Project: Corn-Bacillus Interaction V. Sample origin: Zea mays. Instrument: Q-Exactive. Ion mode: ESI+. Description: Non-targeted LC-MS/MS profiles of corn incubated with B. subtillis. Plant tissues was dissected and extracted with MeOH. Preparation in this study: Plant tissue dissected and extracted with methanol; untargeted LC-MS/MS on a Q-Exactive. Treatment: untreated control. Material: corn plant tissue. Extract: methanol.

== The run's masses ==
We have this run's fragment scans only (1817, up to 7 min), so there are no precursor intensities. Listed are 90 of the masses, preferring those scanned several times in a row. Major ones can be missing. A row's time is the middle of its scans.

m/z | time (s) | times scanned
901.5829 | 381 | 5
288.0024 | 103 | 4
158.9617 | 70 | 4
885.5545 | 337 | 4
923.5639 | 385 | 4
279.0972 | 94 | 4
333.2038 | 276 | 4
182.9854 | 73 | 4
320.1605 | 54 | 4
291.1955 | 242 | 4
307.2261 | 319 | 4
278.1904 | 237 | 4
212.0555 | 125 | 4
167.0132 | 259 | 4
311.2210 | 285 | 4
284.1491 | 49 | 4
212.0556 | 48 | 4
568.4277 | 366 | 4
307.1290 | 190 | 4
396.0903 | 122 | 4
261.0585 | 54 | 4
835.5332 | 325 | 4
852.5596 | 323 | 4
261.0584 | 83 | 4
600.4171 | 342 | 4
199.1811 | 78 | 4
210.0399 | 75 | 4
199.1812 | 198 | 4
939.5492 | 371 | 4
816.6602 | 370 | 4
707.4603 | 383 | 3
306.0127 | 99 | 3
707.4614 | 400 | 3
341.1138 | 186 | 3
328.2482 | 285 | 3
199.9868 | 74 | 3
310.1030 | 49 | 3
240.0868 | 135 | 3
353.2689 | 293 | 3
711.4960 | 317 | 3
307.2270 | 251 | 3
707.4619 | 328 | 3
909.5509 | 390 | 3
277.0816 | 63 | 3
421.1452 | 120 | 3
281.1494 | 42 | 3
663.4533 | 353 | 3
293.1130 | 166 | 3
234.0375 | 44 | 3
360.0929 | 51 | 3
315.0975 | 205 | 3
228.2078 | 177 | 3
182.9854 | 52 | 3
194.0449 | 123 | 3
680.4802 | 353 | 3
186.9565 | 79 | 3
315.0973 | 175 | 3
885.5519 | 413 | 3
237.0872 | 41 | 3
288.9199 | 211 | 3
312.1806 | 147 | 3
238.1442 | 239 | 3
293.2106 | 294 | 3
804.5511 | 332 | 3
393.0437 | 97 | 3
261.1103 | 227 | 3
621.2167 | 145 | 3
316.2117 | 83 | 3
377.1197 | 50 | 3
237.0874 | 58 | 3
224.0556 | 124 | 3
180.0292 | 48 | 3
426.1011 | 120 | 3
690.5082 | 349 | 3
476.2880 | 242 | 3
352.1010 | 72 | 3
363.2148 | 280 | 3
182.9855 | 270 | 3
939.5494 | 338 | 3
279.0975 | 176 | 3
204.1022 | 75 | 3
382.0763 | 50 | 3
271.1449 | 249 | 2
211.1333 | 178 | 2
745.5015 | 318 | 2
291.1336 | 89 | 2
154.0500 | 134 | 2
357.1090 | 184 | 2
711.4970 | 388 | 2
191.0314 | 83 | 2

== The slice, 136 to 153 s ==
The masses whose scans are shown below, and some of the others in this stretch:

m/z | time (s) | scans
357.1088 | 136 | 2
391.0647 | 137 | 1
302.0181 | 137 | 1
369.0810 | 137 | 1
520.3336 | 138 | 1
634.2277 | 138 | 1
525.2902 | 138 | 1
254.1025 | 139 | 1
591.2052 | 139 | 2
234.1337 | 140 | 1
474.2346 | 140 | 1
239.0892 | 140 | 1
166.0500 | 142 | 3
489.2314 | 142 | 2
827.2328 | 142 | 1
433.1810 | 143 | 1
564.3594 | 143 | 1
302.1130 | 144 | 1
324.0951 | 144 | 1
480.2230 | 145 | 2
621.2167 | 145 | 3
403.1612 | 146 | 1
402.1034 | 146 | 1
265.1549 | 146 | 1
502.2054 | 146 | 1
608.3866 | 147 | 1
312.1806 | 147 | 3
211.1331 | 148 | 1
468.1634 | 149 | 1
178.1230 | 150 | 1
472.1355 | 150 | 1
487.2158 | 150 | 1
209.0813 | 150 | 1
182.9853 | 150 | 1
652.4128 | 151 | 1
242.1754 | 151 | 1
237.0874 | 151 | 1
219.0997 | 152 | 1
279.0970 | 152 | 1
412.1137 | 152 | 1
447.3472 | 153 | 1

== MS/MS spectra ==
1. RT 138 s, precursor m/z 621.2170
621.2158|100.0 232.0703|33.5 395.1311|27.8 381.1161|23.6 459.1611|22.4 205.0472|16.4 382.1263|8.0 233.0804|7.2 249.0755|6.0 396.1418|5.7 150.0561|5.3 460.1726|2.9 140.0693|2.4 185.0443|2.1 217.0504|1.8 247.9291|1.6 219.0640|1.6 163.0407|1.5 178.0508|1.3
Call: Likely formula C28H38O14 ([M+Na]+, ion C28H38NaO14+). Class: Lignan glycosides.
Annotated peaks:
621.2158: C28H38NaO14+ precursor
459.1611: C22H28NaO9+
396.1418: C19H24O9+•
395.1311: C17H24NaO9+
382.1263: C18H22O9+•
249.0755: C13H13O5+
233.0804: C13H13O4+
232.0703: C11H13NaO4+•
217.0504: C12H9O4+
205.0472: C9H10NaO4+
185.0443: C8H9O5+
Chance of each structure for C28H38O14 [M+Na]+:
COc1cc(C=CCO)cc(OC)c1OC(CO)C(O)c1cc(OC)c(OC2OC(CO)C(O)C(O)C2O)c(OC)c1 0.44
COc1cc(C(O)C(COC2OC(CO)C(O)C(O)C2O)Oc2c(OC)cc(CC=CO)cc2OC)cc(OC)c1O 0.04
COc1cc(OC(CO)C(O)c2cc(OC)c(OC3OC(CO)C(O)C(O)C3O)c(OC)c2)c(OC)cc1C=CCO 0.04
none of these 0.48

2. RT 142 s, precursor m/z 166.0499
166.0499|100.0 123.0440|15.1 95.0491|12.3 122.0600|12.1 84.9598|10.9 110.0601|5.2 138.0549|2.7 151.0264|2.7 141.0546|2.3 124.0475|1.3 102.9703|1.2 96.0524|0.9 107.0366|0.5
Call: Formula C8H7NO3, ion [M+H]+. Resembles Coixol (o1c(=O)[nH]c2ccc(OC)cc12) but not peak for peak; possibly an isomer. Class: Benzoxazoles.
Annotated peaks:
166.0499: C8H8NO3+ precursor
151.0264: C7H5NO3+•
138.0549: C7H8NO2+ (loss of CO)
123.0440: C7H7O2+ (loss of HNCO)
122.0600: C7H8NO+ (loss of CO2)
110.0601: C6H8NO+ (loss of C2O2)
95.0491: C6H7O+ (loss of C2HNO2)

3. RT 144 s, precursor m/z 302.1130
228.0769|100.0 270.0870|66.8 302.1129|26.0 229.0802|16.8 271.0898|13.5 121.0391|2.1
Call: Mass differences fit CH4O to 270.0870. Ranked ion formulas (unconfirmed): C15H16N3O4+, score 0.29. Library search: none.

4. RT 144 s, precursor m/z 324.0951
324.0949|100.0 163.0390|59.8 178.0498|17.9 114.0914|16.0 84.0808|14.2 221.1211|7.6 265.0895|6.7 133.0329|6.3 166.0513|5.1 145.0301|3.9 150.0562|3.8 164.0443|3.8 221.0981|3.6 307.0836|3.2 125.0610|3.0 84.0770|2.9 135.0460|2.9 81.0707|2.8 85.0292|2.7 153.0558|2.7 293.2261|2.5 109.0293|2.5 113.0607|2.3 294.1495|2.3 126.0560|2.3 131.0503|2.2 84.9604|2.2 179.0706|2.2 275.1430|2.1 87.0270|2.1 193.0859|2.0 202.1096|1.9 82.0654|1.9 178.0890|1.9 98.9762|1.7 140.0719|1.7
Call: By mass alone: 114.0914 C6H12NO+, 84.0808 C5H10N+. Possible markers: 84.0808 (lysine or pipecolate immonium). No confident formula. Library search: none.

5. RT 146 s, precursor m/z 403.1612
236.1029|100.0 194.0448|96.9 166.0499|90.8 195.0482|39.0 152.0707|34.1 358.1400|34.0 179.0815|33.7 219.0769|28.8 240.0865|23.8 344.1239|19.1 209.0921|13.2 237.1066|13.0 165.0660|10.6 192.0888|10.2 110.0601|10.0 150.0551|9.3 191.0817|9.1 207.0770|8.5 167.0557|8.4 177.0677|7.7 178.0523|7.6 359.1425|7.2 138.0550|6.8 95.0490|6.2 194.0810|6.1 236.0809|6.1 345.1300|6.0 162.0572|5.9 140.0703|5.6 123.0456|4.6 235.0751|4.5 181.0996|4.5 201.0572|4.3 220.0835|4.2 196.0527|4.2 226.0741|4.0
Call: Ion formula probably C19H23N4O6+.
Annotated peaks:
358.1400: C18H20N3O5+ (loss of CH3NO)
344.1239: C17H18N3O5+ (loss of C2H5NO)
240.0865: C11H14NO5+
236.1029: C11H14N3O3+
236.0809: C14H10N3O+
235.0751: C16H11O2+
219.0769: C11H11N2O3+
209.0921: C10H13N2O3+
207.0770: C10H11N2O3+
194.0810: C10H12NO3+
194.0448: C9H8NO4+
192.0888: C10H12N2O2+•
191.0817: C10H11N2O2+
179.0815: C9H11N2O2+
166.0499: C8H8NO3+
165.0660: C8H9N2O2+
152.0707: C8H10NO2+
150.0551: C8H8NO2+
140.0703: C7H10NO2+
138.0550: C7H8NO2+
110.0601: C6H8NO+
95.0490: C6H7O+

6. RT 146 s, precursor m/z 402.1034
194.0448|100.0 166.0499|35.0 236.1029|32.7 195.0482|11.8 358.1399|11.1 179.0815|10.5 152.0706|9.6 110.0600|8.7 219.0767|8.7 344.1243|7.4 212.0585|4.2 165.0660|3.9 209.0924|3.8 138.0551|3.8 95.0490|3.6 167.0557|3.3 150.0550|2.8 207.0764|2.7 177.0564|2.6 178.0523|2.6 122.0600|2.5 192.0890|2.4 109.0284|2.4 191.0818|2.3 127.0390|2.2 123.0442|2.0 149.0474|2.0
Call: Likely formula C16H19NO11 ([M+H]+, ion C16H20NO11+).
Annotated peaks:
194.0448: C9H8NO4+
166.0499: C8H8NO3+
152.0706: C8H10NO2+
110.0600: C6H8NO+

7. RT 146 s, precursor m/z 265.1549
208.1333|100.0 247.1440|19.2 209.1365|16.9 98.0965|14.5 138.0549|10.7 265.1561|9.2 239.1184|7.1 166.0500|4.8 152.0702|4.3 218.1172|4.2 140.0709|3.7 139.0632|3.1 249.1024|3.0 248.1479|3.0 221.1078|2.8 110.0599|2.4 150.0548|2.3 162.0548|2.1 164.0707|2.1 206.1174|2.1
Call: Ion formula probably C14H21N2O3+.
Annotated peaks:
265.1561: C14H21N2O3+ precursor
247.1440: C14H19N2O2+ (loss of H2O)
218.1172: C13H16NO2+ (loss of CH5NO)
208.1333: C12H18NO2+ (loss of C2H3NO)
166.0500: C8H8NO3+ (loss of C6H13N)
152.0702: C8H10NO2+
138.0549: C7H8NO2+
98.0965: C6H12N+

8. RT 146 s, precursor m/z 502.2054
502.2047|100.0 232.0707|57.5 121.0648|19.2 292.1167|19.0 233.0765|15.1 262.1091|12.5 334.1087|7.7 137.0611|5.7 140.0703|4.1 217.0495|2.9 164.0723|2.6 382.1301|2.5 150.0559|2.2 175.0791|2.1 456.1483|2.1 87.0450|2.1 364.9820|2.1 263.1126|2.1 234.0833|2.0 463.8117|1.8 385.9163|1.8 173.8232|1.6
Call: Likely formula C24H33NO9 ([M+Na]+, ion C24H33NNaO9+).
Annotated peaks:
502.2047: C24H33NNaO9+ precursor
382.1301: C21H20NO6+
232.0707: C11H13NaO4+•
217.0495: C12H9O4+
140.0703: C7H10NO2+
121.0648: C8H9O+
Chance of each structure for C24H33NO9 [M+Na]+:
COc1cc(C(NCCO)C(CO)Oc2c(OC)cc(C=CCO)cc2OC)cc(OC)c1O (in silico) 0.20
none of these 0.80

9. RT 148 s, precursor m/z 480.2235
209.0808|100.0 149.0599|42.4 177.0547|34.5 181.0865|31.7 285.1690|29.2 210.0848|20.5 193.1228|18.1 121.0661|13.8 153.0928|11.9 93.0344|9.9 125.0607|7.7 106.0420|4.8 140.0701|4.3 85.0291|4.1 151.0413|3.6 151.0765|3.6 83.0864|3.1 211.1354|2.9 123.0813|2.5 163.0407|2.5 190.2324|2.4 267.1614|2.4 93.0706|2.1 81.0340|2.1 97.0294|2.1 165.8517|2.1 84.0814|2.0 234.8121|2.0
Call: Elutes with scan 8, and the two masses fit one molecule, C24H33NO9, as [M+Na]+ there and [M+H]+ here. So this ion is probably C24H34NO9+.
Annotated peaks:
285.1690: C15H25O5+
209.0808: C11H13O4+
193.1228: C12H17O2+
181.0865: C10H13O3+
177.0547: C10H9O3+
149.0599: C9H9O2+
125.0607: C7H9O2+
93.0344: C6H5O+
85.0291: C4H5O2+

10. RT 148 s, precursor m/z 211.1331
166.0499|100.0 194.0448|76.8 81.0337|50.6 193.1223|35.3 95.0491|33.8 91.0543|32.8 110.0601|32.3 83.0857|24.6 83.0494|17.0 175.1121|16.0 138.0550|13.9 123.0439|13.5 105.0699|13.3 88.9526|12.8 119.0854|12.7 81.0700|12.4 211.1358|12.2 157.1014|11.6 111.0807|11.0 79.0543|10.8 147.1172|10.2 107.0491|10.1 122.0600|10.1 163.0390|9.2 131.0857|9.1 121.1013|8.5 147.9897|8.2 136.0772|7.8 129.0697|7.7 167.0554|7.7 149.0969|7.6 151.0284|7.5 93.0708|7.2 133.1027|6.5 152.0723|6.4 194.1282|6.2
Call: The ion is C12H19O3+.
Annotated peaks:
193.1223: C12H17O2+ (loss of H2O)
175.1121: C12H15O+ (loss of 2 H2O)
157.1014: C12H13+ (loss of 3 H2O)
149.0969: C10H13O+ (loss of C2H6O2)
147.1172: C11H15+ (loss of CH2O2 + H2O)
131.0857: C10H11+
129.0697: C10H9+
123.0439: C7H7O2+ (loss of C5H12O)
121.1013: C9H13+ (loss of C3H6O3)
119.0854: C9H11+ (loss of C3H8O3)
111.0807: C7H11O+
107.0491: C7H7O+
105.0699: C8H9+
95.0491: C6H7O+
93.0708: C7H9+
91.0543: C7H7+
83.0857: C6H11+
83.0494: C5H7O+
81.0700: C6H9+
81.0337: C5H5O+
79.0543: C6H7+

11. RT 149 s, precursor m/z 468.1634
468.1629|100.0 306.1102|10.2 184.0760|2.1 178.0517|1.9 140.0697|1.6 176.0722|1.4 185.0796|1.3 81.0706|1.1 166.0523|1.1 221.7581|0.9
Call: Ion formula probably C23H27NNaO8+.
Annotated peaks:
468.1629: C23H27NNaO8+ precursor
306.1102: C17H17NNaO3+
184.0760: C12H10NO+
140.0697: C7H10NO2+
81.0706: C6H9+
Chance of each structure for C23H27NO8 [M+Na]+:
O=C(c1ccc(-c2ccc(OC3OC(CO)C(O)C(O)C3O)cc2)cc1)N1CCOCC1 0.20
O=C(C=Cc1ccc(OC2OC(CO)C(O)C(O)C2O)cc1)NCCc1ccc(O)cc1 0.03
none of these 0.77

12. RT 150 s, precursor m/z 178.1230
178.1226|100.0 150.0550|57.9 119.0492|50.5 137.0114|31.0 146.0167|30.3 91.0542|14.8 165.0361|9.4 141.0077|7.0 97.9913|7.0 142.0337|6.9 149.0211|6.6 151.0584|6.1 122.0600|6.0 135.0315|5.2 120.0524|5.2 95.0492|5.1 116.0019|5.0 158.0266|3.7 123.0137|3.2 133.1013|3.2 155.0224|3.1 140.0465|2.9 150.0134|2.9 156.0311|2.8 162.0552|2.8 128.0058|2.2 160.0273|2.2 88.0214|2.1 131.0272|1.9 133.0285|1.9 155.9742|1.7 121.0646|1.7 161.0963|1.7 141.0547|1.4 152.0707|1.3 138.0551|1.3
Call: Likely formula C11H15NO ([M+H]+, ion C11H16NO+).

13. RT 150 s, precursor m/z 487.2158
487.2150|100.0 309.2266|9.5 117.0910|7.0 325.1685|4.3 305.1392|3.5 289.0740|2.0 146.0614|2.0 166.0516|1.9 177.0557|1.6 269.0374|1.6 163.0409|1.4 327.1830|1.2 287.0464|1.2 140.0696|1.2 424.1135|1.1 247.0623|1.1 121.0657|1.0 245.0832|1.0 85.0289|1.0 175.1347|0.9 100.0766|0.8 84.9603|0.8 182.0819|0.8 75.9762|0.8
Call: Ion formula probably C21H36NaO11+. This scan alone may not settle the call.

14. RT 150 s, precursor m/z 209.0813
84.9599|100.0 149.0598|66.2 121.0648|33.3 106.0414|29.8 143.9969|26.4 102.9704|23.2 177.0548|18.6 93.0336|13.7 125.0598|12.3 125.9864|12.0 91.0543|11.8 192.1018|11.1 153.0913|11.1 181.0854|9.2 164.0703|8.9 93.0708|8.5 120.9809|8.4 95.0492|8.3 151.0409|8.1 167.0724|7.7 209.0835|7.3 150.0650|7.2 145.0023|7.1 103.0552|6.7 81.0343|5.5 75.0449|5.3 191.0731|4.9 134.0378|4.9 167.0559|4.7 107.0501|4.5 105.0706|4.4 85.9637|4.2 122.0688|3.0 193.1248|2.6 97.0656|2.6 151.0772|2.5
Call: The ion is C11H13O4+.
Annotated peaks:
181.0854: C10H13O3+ (loss of CO)
177.0548: C10H9O3+ (loss of CH4O)
153.0913: C9H13O2+ (loss of C2O2)
149.0598: C9H9O2+ (loss of C2H4O2)
125.0598: C7H9O2+ (loss of C4H4O2)
121.0648: C8H9O+ (loss of C3H4O3)
107.0501: C7H7O+
106.0414: C7H6O+•
105.0706: C8H9+
103.0552: C8H7+
95.0492: C6H7O+
93.0708: C7H9+
93.0336: C6H5O+
91.0543: C7H7+
81.0343: C5H5O+
75.0449: C3H7O2+

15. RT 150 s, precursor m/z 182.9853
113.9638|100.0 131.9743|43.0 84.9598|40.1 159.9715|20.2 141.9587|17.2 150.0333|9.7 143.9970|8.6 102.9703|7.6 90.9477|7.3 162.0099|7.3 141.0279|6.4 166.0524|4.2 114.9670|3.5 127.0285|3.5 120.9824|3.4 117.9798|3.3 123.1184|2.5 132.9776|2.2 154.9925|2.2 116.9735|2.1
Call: Likely inorganic or metal-containing ion.

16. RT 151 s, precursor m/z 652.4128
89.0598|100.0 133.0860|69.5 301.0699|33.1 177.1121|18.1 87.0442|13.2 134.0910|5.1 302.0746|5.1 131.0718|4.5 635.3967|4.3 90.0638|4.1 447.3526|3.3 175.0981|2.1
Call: Likely HO-PEG14-OH, OCCOCCOCCOCCOCCOCCOCCOCCOCCOCCOCCOCCOCCOCCO (C28H58O15, [M+NH4]+). Class: Organooxygen compounds.
Annotated peaks:
177.1121: C8H17O4+ from *CCOCCOCCOCCO
133.0860: C6H13O3+ from *CCOCCOCCO
89.0598: C4H9O2+ from *CCOCCO
87.0442: C4H7O2+
Chance of each structure for C28H58O15 [M+NH4]+:
HO-PEG14-OH, OCCOCCOCCOCCOCCOCCOCCOCCOCCOCCOCCOCCOCCOCCO 0.83
none of these 0.17

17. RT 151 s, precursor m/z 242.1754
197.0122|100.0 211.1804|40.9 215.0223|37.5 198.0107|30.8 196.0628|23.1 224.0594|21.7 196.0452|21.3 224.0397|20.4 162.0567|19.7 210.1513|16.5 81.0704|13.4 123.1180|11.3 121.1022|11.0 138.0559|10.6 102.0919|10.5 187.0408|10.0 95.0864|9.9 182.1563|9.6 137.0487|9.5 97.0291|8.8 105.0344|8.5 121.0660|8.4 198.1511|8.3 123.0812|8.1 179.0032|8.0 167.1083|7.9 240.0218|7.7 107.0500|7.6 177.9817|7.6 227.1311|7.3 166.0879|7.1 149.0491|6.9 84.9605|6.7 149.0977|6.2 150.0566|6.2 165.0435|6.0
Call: Ion formula probably C13H24NO3+. Some main peaks are unassigned, so the spectrum may be mixed.

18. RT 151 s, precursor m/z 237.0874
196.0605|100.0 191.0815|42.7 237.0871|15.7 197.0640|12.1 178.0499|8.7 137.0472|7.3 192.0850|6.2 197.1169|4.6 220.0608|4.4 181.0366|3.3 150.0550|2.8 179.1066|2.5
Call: The ion is C11H13N2O4+.
Annotated peaks:
237.0871: C11H13N2O4+ precursor
220.0608: C11H10NO4+ (loss of NH3)
196.0605: C9H10NO4+ (loss of C2H3N)
191.0815: C10H11N2O2+ (loss of CH2O2)
178.0499: C9H8NO3+ (loss of C2H5NO)

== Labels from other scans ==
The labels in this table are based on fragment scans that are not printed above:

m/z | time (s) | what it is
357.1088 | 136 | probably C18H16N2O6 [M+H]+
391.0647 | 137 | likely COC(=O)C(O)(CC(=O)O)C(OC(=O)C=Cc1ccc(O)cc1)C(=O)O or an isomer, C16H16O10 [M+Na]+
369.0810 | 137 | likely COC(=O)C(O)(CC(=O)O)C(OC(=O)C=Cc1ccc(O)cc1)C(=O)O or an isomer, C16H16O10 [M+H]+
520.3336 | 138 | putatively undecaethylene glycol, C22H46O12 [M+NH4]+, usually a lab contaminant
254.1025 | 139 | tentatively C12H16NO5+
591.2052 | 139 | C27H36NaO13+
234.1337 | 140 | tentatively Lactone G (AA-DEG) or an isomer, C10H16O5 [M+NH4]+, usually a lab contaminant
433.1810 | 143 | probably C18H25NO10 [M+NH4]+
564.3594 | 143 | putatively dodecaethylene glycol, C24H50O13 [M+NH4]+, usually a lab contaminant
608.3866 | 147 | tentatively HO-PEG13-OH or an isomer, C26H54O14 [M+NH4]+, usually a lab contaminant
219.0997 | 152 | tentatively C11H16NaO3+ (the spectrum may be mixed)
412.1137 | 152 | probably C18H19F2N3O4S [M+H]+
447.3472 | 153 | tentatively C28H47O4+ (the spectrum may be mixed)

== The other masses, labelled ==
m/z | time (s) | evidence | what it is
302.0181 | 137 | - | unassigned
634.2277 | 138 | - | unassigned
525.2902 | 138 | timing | probably [M+Na]+ of the molecule that gives 520.3336 (putatively undecaethylene glycol), usually a lab contaminant
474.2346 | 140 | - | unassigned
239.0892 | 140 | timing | probably [M+Na]+ of the molecule that gives 234.1337 (tentatively Lactone G (AA-DEG) or an isomer), usually a lab contaminant
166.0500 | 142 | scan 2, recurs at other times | tentatively Coixol or an isomer, C8H7NO3 [M+H]+ (perhaps background, or a peak's tail)
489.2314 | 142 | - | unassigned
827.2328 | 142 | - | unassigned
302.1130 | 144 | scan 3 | unassigned
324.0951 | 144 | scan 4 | unassigned
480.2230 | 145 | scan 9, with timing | probably [M+H]+ of the molecule that gives 502.2054 (C24H33NO9)
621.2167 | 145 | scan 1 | probably C28H38O14 [M+Na]+
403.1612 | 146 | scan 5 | tentatively C19H23N4O6+
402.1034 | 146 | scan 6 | probably C16H19NO11 [M+H]+
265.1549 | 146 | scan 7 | tentatively C14H21N2O3+
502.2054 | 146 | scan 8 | probably C24H33NO9 [M+Na]+
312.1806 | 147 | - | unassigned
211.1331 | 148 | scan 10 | C12H19O3+
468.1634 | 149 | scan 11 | tentatively C23H27NNaO8+
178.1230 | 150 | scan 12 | probably C11H15NO [M+H]+
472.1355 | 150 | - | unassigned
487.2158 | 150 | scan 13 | tentatively C21H36NaO11+
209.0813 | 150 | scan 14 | C11H13O4+
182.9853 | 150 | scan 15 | probably an inorganic or metal-containing ion
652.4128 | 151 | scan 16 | likely HO-PEG14-OH, C28H58O15 [M+NH4]+, usually a lab contaminant
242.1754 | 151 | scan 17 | tentatively C13H24NO3+ (the spectrum may be mixed)
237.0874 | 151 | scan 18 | C11H13N2O4+
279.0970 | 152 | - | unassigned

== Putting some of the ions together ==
- At 138 s, 2 masses probably come from one molecule, putatively undecaethylene glycol (C22H46O12), usually a lab contaminant: 520.3336 [M+NH4]+ and 525.2902 [M+Na]+.
- At 140 s, 2 masses probably come from one molecule, tentatively Lactone G (AA-DEG) or an isomer (C10H16O5), usually a lab contaminant: 234.1337 [M+NH4]+ and 239.0892 [M+Na]+.
- At 146 s, 2 masses probably come from one molecule, C24H33NO9: 502.2054 [M+Na]+ and 480.2230 [M+H]+.